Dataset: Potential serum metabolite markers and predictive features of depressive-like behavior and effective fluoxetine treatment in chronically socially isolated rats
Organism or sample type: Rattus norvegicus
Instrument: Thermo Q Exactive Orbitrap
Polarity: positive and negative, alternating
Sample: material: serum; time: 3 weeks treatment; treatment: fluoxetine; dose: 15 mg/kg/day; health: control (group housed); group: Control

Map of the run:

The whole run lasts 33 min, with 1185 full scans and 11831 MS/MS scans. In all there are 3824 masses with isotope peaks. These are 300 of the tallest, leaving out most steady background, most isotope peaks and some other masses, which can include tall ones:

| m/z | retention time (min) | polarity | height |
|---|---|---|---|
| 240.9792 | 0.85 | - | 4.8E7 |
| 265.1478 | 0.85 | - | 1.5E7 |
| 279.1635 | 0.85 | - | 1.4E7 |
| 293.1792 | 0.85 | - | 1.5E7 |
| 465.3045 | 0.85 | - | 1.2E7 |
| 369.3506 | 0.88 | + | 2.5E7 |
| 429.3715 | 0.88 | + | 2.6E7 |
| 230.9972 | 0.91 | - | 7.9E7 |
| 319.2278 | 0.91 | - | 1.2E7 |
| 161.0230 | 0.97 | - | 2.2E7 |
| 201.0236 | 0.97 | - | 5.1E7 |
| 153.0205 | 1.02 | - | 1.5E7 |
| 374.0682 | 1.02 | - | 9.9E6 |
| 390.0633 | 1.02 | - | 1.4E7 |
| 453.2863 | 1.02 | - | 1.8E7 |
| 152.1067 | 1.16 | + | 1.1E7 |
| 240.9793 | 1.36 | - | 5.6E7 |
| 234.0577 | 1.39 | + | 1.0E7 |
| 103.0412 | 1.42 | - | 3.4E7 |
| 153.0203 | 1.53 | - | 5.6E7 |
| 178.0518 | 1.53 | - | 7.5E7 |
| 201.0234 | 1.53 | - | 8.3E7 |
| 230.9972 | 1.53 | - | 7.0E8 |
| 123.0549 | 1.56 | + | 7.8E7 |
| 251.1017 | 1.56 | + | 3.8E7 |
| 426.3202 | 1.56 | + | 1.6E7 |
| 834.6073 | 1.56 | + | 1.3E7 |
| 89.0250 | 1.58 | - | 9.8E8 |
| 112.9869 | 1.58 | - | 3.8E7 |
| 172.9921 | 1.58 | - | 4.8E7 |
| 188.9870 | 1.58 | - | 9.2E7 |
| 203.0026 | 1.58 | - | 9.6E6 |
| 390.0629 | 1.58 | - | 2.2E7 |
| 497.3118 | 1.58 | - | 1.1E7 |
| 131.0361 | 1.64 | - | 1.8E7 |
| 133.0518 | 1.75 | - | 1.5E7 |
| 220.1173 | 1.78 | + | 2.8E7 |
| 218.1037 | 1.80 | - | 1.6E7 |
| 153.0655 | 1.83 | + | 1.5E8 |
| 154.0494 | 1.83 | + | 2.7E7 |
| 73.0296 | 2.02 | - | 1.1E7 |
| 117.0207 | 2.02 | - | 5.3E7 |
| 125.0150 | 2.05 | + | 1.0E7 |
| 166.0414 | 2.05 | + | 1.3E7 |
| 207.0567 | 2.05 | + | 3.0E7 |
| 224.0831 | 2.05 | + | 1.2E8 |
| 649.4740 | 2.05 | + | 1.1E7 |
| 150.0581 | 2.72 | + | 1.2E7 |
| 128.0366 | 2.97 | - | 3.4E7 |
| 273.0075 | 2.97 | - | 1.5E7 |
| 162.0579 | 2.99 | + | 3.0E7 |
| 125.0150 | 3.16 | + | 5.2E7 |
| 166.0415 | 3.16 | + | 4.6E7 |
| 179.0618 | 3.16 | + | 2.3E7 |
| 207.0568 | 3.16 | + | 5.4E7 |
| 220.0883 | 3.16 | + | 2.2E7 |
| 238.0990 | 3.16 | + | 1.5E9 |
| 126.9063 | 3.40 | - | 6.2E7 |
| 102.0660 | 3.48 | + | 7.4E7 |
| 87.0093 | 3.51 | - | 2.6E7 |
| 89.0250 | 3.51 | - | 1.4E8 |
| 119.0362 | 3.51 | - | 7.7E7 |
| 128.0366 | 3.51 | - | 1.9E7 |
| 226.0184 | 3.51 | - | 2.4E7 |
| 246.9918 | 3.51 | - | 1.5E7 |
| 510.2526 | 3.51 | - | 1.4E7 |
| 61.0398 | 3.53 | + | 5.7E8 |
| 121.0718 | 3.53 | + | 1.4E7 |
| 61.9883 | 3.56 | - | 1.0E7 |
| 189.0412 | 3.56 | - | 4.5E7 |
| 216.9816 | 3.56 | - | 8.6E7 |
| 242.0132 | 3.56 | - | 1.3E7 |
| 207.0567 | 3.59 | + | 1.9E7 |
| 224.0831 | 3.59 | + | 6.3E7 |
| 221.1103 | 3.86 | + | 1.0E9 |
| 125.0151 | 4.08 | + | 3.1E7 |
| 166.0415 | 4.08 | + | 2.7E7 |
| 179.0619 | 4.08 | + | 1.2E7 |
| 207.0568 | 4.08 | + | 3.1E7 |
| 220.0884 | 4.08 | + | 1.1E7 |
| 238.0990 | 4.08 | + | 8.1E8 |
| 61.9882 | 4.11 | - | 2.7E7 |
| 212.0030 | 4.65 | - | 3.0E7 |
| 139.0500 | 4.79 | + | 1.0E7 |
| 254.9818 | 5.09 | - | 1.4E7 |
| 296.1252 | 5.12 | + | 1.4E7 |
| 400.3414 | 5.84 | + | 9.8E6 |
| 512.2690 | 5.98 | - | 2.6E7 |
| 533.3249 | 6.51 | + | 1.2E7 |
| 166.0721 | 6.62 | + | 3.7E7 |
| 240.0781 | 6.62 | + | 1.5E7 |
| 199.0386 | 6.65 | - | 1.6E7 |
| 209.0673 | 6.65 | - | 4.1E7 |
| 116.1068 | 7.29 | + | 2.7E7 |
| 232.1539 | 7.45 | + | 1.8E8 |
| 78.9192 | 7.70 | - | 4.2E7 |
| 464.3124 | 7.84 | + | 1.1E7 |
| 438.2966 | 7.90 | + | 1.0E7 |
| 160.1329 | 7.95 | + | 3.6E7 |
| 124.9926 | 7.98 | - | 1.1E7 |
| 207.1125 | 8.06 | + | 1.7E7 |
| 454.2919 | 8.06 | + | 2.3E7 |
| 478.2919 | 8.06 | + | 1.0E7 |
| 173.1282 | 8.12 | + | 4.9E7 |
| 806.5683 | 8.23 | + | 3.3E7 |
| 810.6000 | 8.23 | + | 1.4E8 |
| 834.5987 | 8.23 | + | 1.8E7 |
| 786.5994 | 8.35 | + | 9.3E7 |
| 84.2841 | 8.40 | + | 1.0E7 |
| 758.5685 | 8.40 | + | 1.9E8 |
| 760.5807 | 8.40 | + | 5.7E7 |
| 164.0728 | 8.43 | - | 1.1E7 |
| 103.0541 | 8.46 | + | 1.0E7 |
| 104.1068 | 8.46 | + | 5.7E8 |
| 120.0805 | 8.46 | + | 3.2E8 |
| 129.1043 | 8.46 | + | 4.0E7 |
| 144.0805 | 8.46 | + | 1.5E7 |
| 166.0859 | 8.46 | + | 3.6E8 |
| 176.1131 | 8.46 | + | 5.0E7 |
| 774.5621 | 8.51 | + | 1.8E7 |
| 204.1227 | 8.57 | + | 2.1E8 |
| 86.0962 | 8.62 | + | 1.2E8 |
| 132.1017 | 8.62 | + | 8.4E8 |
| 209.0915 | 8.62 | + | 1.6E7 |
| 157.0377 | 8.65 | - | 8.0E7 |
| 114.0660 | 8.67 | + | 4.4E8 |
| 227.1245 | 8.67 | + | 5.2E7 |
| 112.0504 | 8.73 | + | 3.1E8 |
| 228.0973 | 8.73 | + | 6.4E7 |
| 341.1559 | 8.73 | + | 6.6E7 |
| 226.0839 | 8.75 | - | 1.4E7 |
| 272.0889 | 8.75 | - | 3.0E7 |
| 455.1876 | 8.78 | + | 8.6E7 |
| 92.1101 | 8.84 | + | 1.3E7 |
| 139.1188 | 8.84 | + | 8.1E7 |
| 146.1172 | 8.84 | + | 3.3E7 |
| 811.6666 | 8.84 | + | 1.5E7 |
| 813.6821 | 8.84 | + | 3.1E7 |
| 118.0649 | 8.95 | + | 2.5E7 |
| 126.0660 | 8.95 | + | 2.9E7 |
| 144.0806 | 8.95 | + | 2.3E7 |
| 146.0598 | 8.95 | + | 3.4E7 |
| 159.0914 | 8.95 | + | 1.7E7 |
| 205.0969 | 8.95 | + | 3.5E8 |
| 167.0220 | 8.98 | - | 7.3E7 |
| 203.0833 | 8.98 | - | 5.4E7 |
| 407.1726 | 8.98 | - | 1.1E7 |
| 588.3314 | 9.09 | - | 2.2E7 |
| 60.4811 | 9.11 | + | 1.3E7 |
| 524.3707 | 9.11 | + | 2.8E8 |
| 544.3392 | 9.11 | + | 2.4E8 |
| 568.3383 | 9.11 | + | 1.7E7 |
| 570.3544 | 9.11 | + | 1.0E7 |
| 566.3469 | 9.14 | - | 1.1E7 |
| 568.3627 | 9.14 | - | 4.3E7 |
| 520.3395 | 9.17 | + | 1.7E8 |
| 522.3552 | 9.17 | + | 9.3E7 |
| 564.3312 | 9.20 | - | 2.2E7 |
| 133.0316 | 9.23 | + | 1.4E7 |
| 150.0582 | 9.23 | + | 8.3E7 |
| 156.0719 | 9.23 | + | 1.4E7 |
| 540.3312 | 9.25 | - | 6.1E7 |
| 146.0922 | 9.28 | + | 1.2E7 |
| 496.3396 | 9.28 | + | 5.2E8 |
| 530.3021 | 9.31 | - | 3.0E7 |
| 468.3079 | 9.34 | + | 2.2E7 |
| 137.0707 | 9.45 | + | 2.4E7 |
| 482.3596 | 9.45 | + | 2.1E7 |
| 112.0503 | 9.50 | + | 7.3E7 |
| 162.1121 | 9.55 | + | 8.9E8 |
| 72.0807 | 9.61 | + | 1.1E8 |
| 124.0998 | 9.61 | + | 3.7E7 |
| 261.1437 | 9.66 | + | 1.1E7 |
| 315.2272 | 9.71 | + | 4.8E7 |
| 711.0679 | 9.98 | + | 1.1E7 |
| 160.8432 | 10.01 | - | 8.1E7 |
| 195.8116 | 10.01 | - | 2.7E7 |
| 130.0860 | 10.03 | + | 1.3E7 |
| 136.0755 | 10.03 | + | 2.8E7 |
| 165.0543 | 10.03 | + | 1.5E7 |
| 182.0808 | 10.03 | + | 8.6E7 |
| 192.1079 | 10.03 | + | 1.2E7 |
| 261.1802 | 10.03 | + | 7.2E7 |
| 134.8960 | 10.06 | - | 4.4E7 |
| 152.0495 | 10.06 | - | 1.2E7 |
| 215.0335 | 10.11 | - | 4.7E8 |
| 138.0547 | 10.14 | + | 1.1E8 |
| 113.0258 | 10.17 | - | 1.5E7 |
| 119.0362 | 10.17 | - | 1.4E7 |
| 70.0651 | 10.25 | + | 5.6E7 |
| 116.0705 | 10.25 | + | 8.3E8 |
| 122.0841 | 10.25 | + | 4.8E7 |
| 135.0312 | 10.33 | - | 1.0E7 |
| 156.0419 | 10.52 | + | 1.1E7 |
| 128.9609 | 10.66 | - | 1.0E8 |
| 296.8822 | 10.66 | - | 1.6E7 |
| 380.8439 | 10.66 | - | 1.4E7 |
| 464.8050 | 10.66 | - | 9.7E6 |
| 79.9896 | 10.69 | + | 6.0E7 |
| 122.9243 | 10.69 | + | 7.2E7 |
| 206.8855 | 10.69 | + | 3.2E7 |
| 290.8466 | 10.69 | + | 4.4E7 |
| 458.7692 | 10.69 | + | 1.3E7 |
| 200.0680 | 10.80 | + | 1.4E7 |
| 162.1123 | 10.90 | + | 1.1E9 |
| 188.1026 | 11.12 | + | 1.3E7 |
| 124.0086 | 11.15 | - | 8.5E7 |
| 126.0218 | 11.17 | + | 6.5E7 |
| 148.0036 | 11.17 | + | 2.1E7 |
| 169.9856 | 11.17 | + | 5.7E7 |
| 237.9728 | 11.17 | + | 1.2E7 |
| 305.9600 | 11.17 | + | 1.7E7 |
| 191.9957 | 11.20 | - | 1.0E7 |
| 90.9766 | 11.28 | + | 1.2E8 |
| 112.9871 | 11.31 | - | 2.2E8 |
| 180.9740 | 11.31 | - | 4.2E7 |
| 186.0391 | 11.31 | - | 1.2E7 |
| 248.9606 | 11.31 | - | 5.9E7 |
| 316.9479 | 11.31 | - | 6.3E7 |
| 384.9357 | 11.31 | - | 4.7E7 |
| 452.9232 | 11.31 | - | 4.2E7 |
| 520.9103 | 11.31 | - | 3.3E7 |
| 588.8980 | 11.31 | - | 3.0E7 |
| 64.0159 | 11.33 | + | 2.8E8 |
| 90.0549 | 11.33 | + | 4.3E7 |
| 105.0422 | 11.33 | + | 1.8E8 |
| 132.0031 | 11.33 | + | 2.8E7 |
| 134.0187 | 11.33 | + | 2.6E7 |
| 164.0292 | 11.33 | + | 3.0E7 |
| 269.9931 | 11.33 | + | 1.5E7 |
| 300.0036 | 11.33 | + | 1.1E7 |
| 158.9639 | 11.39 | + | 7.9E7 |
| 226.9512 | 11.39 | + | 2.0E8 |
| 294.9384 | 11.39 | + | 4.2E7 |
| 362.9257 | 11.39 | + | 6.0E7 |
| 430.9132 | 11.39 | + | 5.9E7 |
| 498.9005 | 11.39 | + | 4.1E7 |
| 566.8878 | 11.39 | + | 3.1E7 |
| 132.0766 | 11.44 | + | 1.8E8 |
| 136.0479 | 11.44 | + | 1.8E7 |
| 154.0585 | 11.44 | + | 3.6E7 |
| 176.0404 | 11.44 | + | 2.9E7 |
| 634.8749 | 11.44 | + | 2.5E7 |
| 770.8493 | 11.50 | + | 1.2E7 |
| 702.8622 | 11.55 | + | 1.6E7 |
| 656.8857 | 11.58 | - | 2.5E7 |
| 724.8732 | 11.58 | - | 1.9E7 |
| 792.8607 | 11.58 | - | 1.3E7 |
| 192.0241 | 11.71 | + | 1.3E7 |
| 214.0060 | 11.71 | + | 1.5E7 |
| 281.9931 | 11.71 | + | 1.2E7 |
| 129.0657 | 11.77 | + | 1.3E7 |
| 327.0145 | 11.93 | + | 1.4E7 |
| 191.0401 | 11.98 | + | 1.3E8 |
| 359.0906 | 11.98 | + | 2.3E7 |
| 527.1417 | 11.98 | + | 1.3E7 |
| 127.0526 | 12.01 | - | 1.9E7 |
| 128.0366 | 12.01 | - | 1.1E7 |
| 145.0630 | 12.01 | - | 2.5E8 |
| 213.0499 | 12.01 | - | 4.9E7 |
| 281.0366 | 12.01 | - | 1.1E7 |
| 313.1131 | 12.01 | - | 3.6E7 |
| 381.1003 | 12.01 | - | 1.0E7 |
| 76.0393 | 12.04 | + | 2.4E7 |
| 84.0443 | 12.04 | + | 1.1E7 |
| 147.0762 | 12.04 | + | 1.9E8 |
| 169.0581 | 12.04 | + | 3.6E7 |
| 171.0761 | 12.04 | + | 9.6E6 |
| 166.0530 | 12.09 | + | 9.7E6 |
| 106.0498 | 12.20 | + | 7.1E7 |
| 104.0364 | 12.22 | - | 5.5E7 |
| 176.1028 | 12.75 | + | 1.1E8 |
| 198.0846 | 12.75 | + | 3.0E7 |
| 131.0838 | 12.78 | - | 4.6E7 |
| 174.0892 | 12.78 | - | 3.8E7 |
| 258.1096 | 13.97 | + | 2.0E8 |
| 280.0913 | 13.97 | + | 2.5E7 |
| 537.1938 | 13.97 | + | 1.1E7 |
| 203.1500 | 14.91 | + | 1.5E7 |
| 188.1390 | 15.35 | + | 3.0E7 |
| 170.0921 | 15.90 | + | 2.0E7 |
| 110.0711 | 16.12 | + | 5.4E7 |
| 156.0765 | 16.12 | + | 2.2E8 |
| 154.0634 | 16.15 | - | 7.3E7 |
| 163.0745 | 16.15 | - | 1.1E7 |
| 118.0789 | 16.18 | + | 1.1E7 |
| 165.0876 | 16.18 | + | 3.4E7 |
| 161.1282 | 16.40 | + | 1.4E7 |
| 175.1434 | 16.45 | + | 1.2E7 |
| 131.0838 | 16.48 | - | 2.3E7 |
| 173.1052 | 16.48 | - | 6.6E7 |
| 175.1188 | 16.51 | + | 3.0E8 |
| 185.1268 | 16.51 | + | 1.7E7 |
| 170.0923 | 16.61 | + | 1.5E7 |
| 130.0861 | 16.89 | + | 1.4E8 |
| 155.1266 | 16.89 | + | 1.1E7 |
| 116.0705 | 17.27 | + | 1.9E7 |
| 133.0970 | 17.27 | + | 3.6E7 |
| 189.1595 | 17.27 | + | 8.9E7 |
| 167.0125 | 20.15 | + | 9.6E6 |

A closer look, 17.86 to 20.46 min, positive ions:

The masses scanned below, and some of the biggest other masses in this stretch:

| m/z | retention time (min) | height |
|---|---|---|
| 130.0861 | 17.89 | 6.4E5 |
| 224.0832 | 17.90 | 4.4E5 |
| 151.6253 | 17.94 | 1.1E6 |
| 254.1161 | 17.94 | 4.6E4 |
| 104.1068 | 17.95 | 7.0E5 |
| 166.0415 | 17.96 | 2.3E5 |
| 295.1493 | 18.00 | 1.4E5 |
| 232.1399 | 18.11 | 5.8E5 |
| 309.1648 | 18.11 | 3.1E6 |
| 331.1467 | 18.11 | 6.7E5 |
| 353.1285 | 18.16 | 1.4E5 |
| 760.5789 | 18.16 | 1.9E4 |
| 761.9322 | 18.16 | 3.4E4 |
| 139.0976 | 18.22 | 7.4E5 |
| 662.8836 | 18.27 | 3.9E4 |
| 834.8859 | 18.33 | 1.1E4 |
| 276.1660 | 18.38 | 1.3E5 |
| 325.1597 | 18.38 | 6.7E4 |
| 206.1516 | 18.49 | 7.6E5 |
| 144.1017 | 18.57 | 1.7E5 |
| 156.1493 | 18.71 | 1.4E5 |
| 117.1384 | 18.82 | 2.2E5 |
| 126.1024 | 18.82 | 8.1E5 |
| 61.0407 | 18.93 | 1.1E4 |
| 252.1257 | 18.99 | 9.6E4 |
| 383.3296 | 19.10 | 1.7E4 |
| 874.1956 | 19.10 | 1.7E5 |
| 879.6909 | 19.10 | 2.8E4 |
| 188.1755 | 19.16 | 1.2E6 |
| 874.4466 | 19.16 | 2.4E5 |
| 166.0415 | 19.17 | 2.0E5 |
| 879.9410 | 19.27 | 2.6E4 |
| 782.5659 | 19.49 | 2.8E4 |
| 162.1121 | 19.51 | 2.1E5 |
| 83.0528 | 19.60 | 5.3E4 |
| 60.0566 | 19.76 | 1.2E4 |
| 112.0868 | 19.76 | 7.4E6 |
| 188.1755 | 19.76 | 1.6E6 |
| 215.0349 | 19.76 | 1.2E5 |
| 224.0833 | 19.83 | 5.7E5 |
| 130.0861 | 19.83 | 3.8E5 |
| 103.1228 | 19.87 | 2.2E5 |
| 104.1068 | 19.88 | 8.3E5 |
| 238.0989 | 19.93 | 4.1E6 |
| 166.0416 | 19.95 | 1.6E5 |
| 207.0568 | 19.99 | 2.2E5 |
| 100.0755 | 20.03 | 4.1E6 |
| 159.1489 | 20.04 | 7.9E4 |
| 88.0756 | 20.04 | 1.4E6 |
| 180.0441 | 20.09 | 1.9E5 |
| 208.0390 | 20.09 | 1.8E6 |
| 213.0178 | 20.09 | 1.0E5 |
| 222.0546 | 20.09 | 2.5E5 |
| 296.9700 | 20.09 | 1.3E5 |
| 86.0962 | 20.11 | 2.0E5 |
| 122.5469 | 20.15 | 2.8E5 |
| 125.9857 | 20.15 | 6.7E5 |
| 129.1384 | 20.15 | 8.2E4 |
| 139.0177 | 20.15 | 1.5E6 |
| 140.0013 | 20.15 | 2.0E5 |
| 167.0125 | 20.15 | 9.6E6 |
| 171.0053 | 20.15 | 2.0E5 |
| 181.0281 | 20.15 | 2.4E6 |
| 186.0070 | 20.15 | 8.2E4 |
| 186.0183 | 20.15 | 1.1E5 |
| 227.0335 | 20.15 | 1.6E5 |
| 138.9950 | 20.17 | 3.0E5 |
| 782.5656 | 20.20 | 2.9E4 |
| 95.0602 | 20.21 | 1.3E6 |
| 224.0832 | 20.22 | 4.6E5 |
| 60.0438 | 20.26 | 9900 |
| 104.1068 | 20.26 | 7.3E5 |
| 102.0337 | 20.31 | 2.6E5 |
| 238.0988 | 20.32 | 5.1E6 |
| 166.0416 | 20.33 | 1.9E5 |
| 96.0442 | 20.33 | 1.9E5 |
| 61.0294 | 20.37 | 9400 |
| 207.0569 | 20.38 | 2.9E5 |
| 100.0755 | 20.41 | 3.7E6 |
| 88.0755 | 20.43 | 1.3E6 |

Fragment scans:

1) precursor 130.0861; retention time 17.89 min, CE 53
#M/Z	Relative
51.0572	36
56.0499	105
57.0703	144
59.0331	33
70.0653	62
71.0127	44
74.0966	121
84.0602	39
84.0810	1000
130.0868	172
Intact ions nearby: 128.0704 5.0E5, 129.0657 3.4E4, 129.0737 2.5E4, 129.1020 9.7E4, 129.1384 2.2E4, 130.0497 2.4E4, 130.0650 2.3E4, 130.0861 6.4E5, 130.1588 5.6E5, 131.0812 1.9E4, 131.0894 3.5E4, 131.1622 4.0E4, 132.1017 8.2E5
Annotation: Likely formula C6H11NO2 ([M+H]+, ion C6H12NO2+). (p = 0.97). Class: Carboxylic acids and derivatives.
Ranked candidates for C6H11NO2 [M+H]+:
  Pipecolic acid, O=C(O)C1CCCCN1 (16%)
  2-iminohexanoic acid, CCCCC(=N)C(=O)O (4%)
  other (80%)
Annotated peaks:
  130.0868 precursor
  84.0810 C5H10N+ (loss of CH2O2)
  74.0966 C4H12N+ (loss of C2O2)
  71.0127 C3H3O2+ (loss of C3H9N)
  70.0653 C4H8N+ (loss of C2H4O2)
  57.0703 C4H9+ (loss of C2H3NO2)
  56.0499 C3H6N+ (loss of C3H6O2)

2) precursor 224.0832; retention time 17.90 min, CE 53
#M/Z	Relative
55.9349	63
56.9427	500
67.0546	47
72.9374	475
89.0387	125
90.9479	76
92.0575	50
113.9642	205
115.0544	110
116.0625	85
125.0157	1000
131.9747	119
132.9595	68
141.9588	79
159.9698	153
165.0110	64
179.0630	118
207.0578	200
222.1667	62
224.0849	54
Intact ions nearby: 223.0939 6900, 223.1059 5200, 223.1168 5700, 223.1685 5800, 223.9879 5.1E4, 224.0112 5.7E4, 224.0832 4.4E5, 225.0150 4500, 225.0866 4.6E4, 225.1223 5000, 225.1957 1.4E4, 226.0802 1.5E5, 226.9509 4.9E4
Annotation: The ion is C12H15ClNO+. (p = 1.00). Class: Benzene and substituted derivatives.
Annotated peaks:
  224.0849 precursor
  207.0578 C12H12ClO+ (loss of NH3)
  179.0630 C11H12Cl+ (loss of CH3NO)
  165.0110 C9H6ClO+ (loss of C3H9N)
  125.0157 C7H6Cl+ (loss of C5H9NO)
  115.0544 C9H7+
  89.0387 C7H5+
  67.0546 C5H7+

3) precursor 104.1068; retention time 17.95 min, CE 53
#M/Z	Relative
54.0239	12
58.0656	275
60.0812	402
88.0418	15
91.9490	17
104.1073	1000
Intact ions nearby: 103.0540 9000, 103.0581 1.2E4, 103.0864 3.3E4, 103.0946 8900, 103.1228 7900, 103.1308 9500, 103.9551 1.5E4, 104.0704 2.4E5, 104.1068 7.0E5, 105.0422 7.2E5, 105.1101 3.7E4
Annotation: The ion is C5H14NO+. (p = 1.00). Class: Organonitrogen compounds.
Annotated peaks:
  104.1073 precursor
  60.0812 C3H10N+ (loss of C2H4O)
  58.0656 C3H8N+ (loss of C2H6O)

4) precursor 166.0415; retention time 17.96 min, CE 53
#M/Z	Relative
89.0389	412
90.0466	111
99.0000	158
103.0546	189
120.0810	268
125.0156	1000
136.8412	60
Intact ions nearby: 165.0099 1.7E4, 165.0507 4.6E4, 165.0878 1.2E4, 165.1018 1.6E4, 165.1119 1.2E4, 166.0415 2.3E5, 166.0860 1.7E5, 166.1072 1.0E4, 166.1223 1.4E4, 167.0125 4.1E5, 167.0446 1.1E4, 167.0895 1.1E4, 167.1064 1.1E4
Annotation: The ion is C9H9ClN+. (p = 0.99). Class: Benzene and substituted derivatives.
Annotated peaks:
  125.0156 C7H6Cl+ (loss of C2H3N)
  103.0546 C8H7+ (loss of CH2ClN)
  99.0000 C5H4Cl+ (loss of C4H5N)
  90.0466 C7H6+•
  89.0389 C7H5+ (loss of C2H4ClN)

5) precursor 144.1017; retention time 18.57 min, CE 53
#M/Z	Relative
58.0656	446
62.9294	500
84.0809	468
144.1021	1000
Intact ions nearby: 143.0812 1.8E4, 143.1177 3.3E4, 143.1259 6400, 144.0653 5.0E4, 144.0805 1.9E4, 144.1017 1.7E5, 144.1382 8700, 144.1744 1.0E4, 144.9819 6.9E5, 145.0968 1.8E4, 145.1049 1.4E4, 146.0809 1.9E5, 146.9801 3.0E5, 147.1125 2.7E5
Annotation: The ion is C7H14NO2+. (p = 0.98).
Annotated peaks:
  144.1021 precursor
  84.0809 C5H10N+ (loss of C2H4O2)
  58.0656 C3H8N+ (loss of C4H6O2)

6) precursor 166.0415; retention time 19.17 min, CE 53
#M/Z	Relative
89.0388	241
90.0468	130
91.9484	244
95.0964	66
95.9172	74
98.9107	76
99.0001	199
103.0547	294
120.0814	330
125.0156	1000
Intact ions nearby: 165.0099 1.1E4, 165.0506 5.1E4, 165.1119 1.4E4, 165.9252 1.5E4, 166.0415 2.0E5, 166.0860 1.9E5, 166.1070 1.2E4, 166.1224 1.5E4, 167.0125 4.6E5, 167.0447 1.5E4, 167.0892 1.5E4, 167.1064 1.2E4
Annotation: The ion is C9H9ClN+. (p = 0.97) Class: Benzene and substituted derivatives. A better scan would help confirm this. The spectrum may be mixed.
Annotated peaks:
  125.0156 C7H6Cl+ (loss of C2H3N)
  103.0547 C8H7+ (loss of CH2ClN)
  99.0001 C5H4Cl+ (loss of C4H5N)
  90.0468 C7H6+•
  89.0388 C7H5+ (loss of C2H4ClN)

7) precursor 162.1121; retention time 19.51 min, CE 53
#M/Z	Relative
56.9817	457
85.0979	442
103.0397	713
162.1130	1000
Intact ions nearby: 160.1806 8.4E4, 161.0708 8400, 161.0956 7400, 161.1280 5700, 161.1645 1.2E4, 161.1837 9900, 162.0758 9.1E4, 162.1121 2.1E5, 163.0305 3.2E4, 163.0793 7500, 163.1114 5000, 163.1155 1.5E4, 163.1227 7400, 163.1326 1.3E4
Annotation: The ion is C7H16NO3+.

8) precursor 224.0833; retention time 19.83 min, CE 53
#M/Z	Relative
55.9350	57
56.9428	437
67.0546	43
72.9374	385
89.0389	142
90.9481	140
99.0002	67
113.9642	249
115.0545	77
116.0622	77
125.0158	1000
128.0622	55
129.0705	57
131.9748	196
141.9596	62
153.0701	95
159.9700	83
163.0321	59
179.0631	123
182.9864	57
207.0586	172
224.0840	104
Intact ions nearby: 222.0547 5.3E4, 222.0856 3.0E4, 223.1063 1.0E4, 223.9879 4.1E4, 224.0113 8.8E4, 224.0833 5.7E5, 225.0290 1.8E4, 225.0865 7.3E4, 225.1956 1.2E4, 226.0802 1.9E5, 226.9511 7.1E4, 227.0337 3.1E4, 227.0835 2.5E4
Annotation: The ion is C12H15ClNO+. (p = 1.00). Class: Benzene and substituted derivatives.
Annotated peaks:
  224.0840 precursor
  207.0586 C12H12ClO+ (loss of NH3)
  179.0631 C11H12Cl+ (loss of CH3NO)
  163.0321 C10H8Cl+ (loss of C2H7NO)
  129.0705 C10H9+ (loss of C2H6ClNO)
  125.0158 C7H6Cl+ (loss of C5H9NO)
  115.0545 C9H7+
  99.0002 C5H4Cl+
  89.0389 C7H5+
  67.0546 C5H7+

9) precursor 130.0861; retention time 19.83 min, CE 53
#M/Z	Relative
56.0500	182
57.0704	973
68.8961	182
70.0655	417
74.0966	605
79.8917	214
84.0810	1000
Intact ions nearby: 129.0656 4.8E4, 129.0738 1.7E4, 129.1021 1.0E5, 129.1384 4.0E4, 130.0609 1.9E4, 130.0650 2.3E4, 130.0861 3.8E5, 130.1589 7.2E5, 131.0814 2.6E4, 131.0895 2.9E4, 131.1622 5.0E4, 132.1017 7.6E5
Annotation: Likely formula C6H11NO2 ([M+H]+, ion C6H12NO2+). (p = 0.91).
Ranked candidates for C6H11NO2 [M+H]+:
  2-iminohexanoic acid, CCCCC(=N)C(=O)O (4%)
  2-imino-3-methylpentanoic acid, CCC(C)C(=N)C(=O)O (4%)
  Pipecolic acid, O=C(O)C1CCCCN1 (3%)
  other (89%)
Annotated peaks:
  84.0810 C5H10N+ (loss of CH2O2)
  74.0966 C4H12N+ (loss of C2O2)
  70.0655 C4H8N+ (loss of C2H4O2)
  57.0704 C4H9+ (loss of C2H3NO2)
  56.0500 C3H6N+ (loss of C3H6O2)

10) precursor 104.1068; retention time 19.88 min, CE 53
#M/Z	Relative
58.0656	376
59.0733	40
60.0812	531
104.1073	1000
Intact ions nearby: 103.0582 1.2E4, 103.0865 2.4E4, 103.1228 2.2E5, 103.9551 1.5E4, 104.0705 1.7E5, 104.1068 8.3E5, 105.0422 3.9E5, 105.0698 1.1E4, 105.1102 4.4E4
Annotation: Choline, C[N+](C)(C)CCO; C5H14NO, [M]+. No standard was run. (p = 0.92). Class: Organonitrogen compounds.
Ranked candidates for C5H14NO [M]+:
  Choline, C[N+](C)(C)CCO (92%)
  other (8%)
Annotated peaks:
  104.1073 precursor
  60.0812 C3H10N+ protonated trimethylamine
  58.0656 C3H8N+ dimethyliminium

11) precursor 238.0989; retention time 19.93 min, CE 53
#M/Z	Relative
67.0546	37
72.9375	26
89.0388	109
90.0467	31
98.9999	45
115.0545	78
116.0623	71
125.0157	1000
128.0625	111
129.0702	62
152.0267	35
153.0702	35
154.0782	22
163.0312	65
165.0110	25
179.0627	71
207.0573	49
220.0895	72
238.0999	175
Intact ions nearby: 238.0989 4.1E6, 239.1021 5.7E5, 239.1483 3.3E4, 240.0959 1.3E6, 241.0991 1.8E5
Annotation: Neutral formula C13H16ClNO ([M+H]+); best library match Ketamine, SMILES CNC1(c2ccccc2Cl)CCCCC1=O. No standard was run, so an isomer is possible.
Annotated peaks:
  238.0999 precursor
  165.0110 C9H6ClO+ (loss of C4H11N)
  163.0312 C10H8Cl+ (loss of C3H9NO)
  152.0267 C8H7ClN+ (loss of C5H10O)
  129.0702 C10H9+
  128.0625 C10H8+•
  125.0157 C7H6Cl+ chlorobenzyl
  115.0545 C9H7+
  98.9999 C5H4Cl+
  89.0388 C7H5+
  67.0546 C5H7+

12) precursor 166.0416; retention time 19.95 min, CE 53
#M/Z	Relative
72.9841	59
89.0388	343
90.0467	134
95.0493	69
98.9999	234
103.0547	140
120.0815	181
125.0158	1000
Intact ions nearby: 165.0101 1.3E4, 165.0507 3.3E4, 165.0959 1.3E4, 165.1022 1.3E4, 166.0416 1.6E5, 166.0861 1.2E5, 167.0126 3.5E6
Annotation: The ion is C9H9ClN+. (p = 0.99). Class: Benzene and substituted derivatives.
Annotated peaks:
  125.0158 C7H6Cl+ (loss of C2H3N)
  103.0547 C8H7+ (loss of CH2ClN)
  98.9999 C5H4Cl+ (loss of C4H5N)
  90.0467 C7H6+•
  89.0388 C7H5+ (loss of C2H4ClN)
  72.9841 C3H2Cl+ (loss of C6H7N)

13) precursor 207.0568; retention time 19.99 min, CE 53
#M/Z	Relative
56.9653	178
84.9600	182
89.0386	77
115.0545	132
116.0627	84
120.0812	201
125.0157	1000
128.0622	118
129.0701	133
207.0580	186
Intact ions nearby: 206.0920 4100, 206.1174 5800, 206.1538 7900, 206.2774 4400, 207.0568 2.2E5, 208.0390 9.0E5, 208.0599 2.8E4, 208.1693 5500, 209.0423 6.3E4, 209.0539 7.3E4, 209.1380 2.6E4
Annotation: Formula only (level 4): ion C12H12ClO+; adduct uncertain.
Annotated peaks:
  207.0580 precursor
  129.0701 C10H9+ (loss of C2H3ClO)
  128.0622 C10H8+•
  125.0157 C7H6Cl+ (loss of C5H6O)
  115.0545 C9H7+ (loss of C3H5ClO)
  89.0386 C7H5+

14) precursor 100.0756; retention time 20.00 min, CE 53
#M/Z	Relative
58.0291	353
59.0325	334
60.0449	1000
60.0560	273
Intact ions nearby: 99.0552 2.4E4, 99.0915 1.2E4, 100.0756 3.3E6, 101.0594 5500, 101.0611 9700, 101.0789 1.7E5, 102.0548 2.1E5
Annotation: The ion is C5H10NO+. (p = 1.00).
Annotated peaks:
  60.0449 C2H6NO+ (loss of C3H4)
  58.0291 C2H4NO+ (loss of C3H6)

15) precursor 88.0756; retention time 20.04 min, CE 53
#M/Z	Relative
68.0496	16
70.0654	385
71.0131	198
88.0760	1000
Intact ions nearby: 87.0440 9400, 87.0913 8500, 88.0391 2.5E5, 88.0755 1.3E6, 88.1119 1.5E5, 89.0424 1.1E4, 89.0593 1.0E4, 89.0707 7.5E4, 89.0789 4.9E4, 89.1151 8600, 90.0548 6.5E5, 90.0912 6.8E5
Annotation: Likely formula C4H9NO ([M+H]+, ion C4H10NO+). (p = 0.93).
Ranked candidates for C4H9NO [M+H]+:
  2-(1-Aziridinyl)ethanol, OCCN1CC1 (17%)
  pyrrolidin-3-ol, OC1CCNC1 (6%)
  Morpholine, C1COCCN1 (6%)
  3-aminobutan-2-one, CC(=O)C(C)N (4%)
  other (67%)
Annotated peaks:
  88.0760 precursor
  70.0654 C4H8N+ (loss of H2O)

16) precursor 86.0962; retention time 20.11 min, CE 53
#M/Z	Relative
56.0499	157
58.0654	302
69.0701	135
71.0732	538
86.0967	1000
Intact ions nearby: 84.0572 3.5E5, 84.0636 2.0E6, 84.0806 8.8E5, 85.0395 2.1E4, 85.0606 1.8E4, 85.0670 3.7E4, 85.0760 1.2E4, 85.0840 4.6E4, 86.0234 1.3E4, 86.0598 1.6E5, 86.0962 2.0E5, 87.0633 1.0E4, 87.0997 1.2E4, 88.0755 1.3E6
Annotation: The ion is C5H12N+. (p = 1.00).
Annotated peaks:
  86.0967 precursor
  69.0701 C5H9+ (loss of NH3)
  58.0654 C3H8N+ (loss of C2H4)
  56.0499 C3H6N+ (loss of C2H6)

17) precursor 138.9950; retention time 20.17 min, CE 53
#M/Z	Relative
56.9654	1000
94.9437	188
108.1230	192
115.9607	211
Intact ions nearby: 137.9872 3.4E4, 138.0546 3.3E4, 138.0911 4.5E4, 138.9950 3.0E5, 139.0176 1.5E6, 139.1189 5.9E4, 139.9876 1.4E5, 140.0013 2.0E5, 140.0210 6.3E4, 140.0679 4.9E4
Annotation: Reads as inorganic or metal-containing ion. (p = 0.65) The spectrum may be mixed.

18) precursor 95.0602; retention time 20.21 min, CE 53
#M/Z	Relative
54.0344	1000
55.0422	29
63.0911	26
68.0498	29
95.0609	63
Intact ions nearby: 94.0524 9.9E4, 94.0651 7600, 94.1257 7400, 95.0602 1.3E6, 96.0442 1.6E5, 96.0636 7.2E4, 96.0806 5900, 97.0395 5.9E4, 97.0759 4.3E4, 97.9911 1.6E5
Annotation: The ion is C5H7N2+. (p = 1.00).
Annotated peaks:
  95.0609 precursor
  54.0344 C3H4N+ (loss of C2H3N)

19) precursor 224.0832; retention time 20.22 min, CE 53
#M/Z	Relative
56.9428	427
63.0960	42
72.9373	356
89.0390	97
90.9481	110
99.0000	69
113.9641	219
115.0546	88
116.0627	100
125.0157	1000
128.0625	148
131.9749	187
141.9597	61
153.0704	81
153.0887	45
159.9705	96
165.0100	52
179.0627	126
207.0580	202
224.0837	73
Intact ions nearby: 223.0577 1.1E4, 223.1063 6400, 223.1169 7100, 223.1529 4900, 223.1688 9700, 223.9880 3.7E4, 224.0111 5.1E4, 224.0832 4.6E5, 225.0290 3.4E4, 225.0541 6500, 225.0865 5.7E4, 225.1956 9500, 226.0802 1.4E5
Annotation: The ion is C12H15ClNO+. (p = 1.00).
Annotated peaks:
  224.0837 precursor
  207.0580 C12H12ClO+ (loss of NH3)
  179.0627 C11H12Cl+ (loss of CH3NO)
  165.0100 C9H6ClO+ (loss of C3H9N)
  128.0625 C10H8+•
  125.0157 C7H6Cl+ (loss of C5H9NO)
  116.0627 C9H8+•
  115.0546 C9H7+
  99.0000 C5H4Cl+
  89.0390 C7H5+

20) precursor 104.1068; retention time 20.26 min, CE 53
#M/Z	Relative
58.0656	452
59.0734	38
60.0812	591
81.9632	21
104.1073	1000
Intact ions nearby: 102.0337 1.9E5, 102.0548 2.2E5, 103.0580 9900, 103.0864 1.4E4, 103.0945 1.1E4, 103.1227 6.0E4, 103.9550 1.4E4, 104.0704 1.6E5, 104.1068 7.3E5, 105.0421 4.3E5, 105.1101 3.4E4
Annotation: Choline, C[N+](C)(C)CCO; C5H14NO, [M]+. No standard was run. (p = 0.92).
Ranked candidates for C5H14NO [M]+:
  Choline, C[N+](C)(C)CCO (92%)
  other (8%)
Annotated peaks:
  104.1073 precursor
  60.0812 C3H10N+ protonated trimethylamine
  58.0656 C3H8N+ dimethyliminium

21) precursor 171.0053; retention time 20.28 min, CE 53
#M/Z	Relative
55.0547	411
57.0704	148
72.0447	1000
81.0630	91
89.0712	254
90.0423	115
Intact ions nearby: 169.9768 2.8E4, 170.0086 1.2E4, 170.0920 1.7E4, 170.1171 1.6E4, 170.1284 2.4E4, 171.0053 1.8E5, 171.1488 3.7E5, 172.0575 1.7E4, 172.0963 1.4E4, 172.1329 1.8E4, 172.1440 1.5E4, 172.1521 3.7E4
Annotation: No formula scored well. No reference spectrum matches. The spectrum may be mixed.

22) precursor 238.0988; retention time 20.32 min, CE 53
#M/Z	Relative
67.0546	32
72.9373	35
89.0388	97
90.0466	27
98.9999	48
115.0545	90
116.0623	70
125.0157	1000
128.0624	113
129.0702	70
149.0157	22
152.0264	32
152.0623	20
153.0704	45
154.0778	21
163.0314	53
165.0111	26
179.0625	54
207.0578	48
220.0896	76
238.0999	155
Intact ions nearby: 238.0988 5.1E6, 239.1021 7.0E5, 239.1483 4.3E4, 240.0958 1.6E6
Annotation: C13H16ClNO, seen as [M+H]+. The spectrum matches Ketamine, c1ccc(Cl)c(C2(NC)CCCCC2=O)c1 (MSI level 2). (Benzenoids / Benzene and substituted derivatives).
Annotated peaks:
  238.0999 precursor
  165.0111 C9H6ClO+ (loss of C4H11N)
  163.0314 C10H8Cl+ (loss of C3H9NO)
  152.0264 C8H7ClN+ (loss of C5H10O)
  149.0157 C9H6Cl+ (loss of C4H11NO)
  129.0702 C10H9+
  128.0624 C10H8+•
  125.0157 C7H6Cl+ chlorobenzyl
  115.0545 C9H7+
  98.9999 C5H4Cl+
  89.0388 C7H5+
  67.0546 C5H7+

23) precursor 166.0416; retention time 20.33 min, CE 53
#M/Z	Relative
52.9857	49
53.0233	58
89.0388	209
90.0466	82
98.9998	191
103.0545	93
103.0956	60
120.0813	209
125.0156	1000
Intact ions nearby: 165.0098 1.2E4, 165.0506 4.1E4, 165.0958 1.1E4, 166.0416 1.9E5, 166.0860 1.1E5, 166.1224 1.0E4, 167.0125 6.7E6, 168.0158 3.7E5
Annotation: The ion is C9H9ClN+. (p = 0.99). Class: Benzene and substituted derivatives.
Annotated peaks:
  125.0156 C7H6Cl+ (loss of C2H3N)
  103.0545 C8H7+ (loss of CH2ClN)
  98.9998 C5H4Cl+ (loss of C4H5N)
  89.0388 C7H5+ (loss of C2H4ClN)

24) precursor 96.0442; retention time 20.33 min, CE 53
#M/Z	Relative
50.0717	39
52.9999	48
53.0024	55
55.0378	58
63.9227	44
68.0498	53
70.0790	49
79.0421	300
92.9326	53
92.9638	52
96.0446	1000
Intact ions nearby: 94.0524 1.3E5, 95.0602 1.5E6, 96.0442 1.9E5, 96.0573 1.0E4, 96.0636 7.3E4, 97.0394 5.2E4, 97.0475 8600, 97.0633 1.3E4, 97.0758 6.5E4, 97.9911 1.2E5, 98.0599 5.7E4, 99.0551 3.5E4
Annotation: [M+H]+ of C5H5NO; best candidate, uncertain: Pyridine-N-oxide, [O-][n+]1ccccc1. A better scan would help confirm this. (p = 0.57).
Ranked candidates for C5H5NO [M+H]+:
  Pyridine-N-oxide, [O-][n+]1ccccc1 (57%)
  N-cyclopenta-2,4-dien-1-ylidenehydroxylamine, ON=C1C=CC=C1 (19%)
  other (24%)
Annotated peaks:
  96.0446 precursor
  79.0421 C5H5N+•
  68.0498 C4H6N+ (loss of CO)
  53.0024 C3HO+ (loss of C2H5N)

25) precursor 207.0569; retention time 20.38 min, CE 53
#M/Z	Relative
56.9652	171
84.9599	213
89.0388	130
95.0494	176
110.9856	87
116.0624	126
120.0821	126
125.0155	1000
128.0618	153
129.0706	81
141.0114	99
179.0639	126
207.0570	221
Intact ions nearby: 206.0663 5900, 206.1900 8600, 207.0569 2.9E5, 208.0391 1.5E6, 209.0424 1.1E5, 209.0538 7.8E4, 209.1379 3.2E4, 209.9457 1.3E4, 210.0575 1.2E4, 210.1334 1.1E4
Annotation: Mass differences fit CO to 179.0639. Candidate ion formulas, none certain: C12H12ClO+ 0.85. Under C12H12ClO+: fragment formulas: 141.0114 C7H6ClO+, 129.0706 C10H9+, 125.0155 C7H6Cl+, 95.0494 C6H7O+, 89.0388 C7H5+. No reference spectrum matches.

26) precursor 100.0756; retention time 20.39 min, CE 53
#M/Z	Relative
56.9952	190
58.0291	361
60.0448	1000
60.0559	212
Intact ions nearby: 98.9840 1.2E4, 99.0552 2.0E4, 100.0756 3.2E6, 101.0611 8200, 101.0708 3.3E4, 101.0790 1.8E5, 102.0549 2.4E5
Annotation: The ion is C5H10NO+. (p = 0.98).
Annotated peaks:
  60.0448 C2H6NO+ (loss of C3H4)
  58.0291 C2H4NO+ (loss of C3H6)

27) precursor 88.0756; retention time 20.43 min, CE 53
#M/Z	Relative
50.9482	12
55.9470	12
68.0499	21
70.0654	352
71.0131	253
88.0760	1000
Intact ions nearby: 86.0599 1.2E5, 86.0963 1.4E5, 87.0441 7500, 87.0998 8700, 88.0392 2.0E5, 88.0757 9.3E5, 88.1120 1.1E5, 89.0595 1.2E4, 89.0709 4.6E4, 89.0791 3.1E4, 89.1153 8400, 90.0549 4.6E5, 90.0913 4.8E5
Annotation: Likely formula C4H9NO ([M+H]+, ion C4H10NO+). (p = 0.93).
Ranked candidates for C4H9NO [M+H]+:
  2-(1-Aziridinyl)ethanol, OCCN1CC1 (17%)
  pyrrolidin-3-ol, OC1CCNC1 (6%)
  Morpholine, C1COCCN1 (6%)
  3-aminobutan-2-one, CC(=O)C(C)N (4%)
  other (67%)
Annotated peaks:
  88.0760 precursor
  70.0654 C4H8N+ (loss of H2O)

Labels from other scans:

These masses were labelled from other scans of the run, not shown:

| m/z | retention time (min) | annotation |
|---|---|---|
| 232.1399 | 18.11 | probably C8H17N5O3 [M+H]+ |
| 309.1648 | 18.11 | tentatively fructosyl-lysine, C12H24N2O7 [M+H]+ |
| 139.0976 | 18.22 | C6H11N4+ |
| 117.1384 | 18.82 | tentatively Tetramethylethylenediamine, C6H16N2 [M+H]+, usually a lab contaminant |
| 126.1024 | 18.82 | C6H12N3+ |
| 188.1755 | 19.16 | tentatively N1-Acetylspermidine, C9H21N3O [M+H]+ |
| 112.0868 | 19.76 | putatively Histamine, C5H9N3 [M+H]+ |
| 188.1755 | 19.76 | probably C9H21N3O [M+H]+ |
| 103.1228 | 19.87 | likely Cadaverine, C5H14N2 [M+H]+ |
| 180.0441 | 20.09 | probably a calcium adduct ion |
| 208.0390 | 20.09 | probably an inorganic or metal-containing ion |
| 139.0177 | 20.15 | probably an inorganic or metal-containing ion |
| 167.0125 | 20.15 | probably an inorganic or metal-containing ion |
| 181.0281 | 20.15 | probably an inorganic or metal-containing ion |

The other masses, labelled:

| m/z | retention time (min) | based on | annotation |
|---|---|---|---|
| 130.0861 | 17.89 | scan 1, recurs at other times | probably C6H11NO2 [M+H]+ (perhaps background, or a peak's tail) |
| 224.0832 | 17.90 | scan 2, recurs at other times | C12H15ClNO+ (perhaps background, or a peak's tail) |
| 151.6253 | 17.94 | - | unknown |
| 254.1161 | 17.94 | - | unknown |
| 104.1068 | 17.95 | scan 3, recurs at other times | C5H14NO+ (perhaps background, or a peak's tail) |
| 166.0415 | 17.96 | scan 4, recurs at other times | C9H9ClN+ (perhaps background, or a peak's tail) |
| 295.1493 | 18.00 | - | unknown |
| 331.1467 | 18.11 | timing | probably [M+Na]+ of the molecule that gives 309.1648 (tentatively fructosyl-lysine) |
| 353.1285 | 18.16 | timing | probably [M+2Na-H]+ of the molecule that gives 309.1648 (tentatively fructosyl-lysine) |
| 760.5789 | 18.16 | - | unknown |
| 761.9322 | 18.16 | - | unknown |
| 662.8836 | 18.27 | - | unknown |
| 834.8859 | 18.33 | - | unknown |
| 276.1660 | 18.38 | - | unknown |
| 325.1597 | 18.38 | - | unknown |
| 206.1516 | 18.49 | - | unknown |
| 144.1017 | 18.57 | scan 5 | C7H14NO2+ |
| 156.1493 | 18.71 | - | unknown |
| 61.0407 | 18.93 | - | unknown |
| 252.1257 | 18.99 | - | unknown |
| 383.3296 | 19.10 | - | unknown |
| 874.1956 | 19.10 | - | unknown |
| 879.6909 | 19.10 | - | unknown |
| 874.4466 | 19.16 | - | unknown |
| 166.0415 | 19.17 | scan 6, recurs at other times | probably C9H9ClN+ (the spectrum may be mixed) (perhaps background, or a peak's tail) |
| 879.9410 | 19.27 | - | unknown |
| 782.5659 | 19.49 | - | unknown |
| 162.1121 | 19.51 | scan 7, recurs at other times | probably C7H16NO3+ (perhaps background, or a peak's tail) |
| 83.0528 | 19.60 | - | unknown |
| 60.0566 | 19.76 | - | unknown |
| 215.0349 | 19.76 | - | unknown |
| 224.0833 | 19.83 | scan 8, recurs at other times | C12H15ClNO+ (perhaps background, or a peak's tail) |
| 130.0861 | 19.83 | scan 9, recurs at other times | probably C6H11NO2 [M+H]+ (perhaps background, or a peak's tail) |
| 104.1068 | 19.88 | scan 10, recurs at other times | Choline, C5H14NO [M]+ (perhaps background, or a peak's tail) |
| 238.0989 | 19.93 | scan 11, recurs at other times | putatively Ketamine, C13H16ClNO [M+H]+ (perhaps background, or a peak's tail) |
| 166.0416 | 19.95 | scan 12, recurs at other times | C9H9ClN+ (perhaps background, or a peak's tail) |
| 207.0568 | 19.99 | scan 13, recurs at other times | C12H12ClO+ (perhaps background, or a peak's tail) |
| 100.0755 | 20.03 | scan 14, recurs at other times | C5H10NO+ (perhaps background, or a peak's tail) |
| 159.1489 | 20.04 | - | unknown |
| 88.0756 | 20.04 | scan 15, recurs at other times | probably C4H9NO [M+H]+ (perhaps background, or a peak's tail) |
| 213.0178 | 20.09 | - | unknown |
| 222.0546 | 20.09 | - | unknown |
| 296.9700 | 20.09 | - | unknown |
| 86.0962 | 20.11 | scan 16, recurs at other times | C5H12N+ (perhaps background, or a peak's tail) |
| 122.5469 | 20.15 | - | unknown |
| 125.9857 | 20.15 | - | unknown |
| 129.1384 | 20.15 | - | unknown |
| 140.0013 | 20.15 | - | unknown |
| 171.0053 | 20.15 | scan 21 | unknown |
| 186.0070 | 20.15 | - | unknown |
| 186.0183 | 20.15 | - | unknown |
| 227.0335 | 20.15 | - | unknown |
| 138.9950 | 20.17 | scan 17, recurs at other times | probably an inorganic or metal-containing ion (perhaps background, or a peak's tail) |
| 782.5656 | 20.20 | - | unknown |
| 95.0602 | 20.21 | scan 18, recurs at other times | C5H7N2+ (perhaps background, or a peak's tail) |
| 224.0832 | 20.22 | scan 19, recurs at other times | C12H15ClNO+ (perhaps background, or a peak's tail) |
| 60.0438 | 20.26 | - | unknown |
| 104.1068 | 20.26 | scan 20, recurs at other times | Choline, C5H14NO [M]+ (perhaps background, or a peak's tail) |
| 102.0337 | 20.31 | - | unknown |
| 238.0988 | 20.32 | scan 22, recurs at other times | putatively Ketamine, C13H16ClNO [M+H]+ (perhaps background, or a peak's tail) |
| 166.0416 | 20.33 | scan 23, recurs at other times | C9H9ClN+ (perhaps background, or a peak's tail) |
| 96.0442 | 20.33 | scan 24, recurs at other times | tentatively Pyridine-N-oxide, C5H5NO [M+H]+ (perhaps background, or a peak's tail) |
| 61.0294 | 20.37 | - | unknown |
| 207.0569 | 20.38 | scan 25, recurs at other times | unknown (perhaps background, or a peak's tail) |
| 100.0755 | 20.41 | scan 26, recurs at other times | C5H10NO+ (perhaps background, or a peak's tail) |
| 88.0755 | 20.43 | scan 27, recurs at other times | probably C4H9NO [M+H]+ (perhaps background, or a peak's tail) |

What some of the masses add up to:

- At 18.11 min, 3 masses probably come from one molecule, tentatively fructosyl-lysine (C12H24N2O7): 309.1648 [M+H]+, 331.1467 [M+Na]+ and 353.1285 [M+2Na-H]+.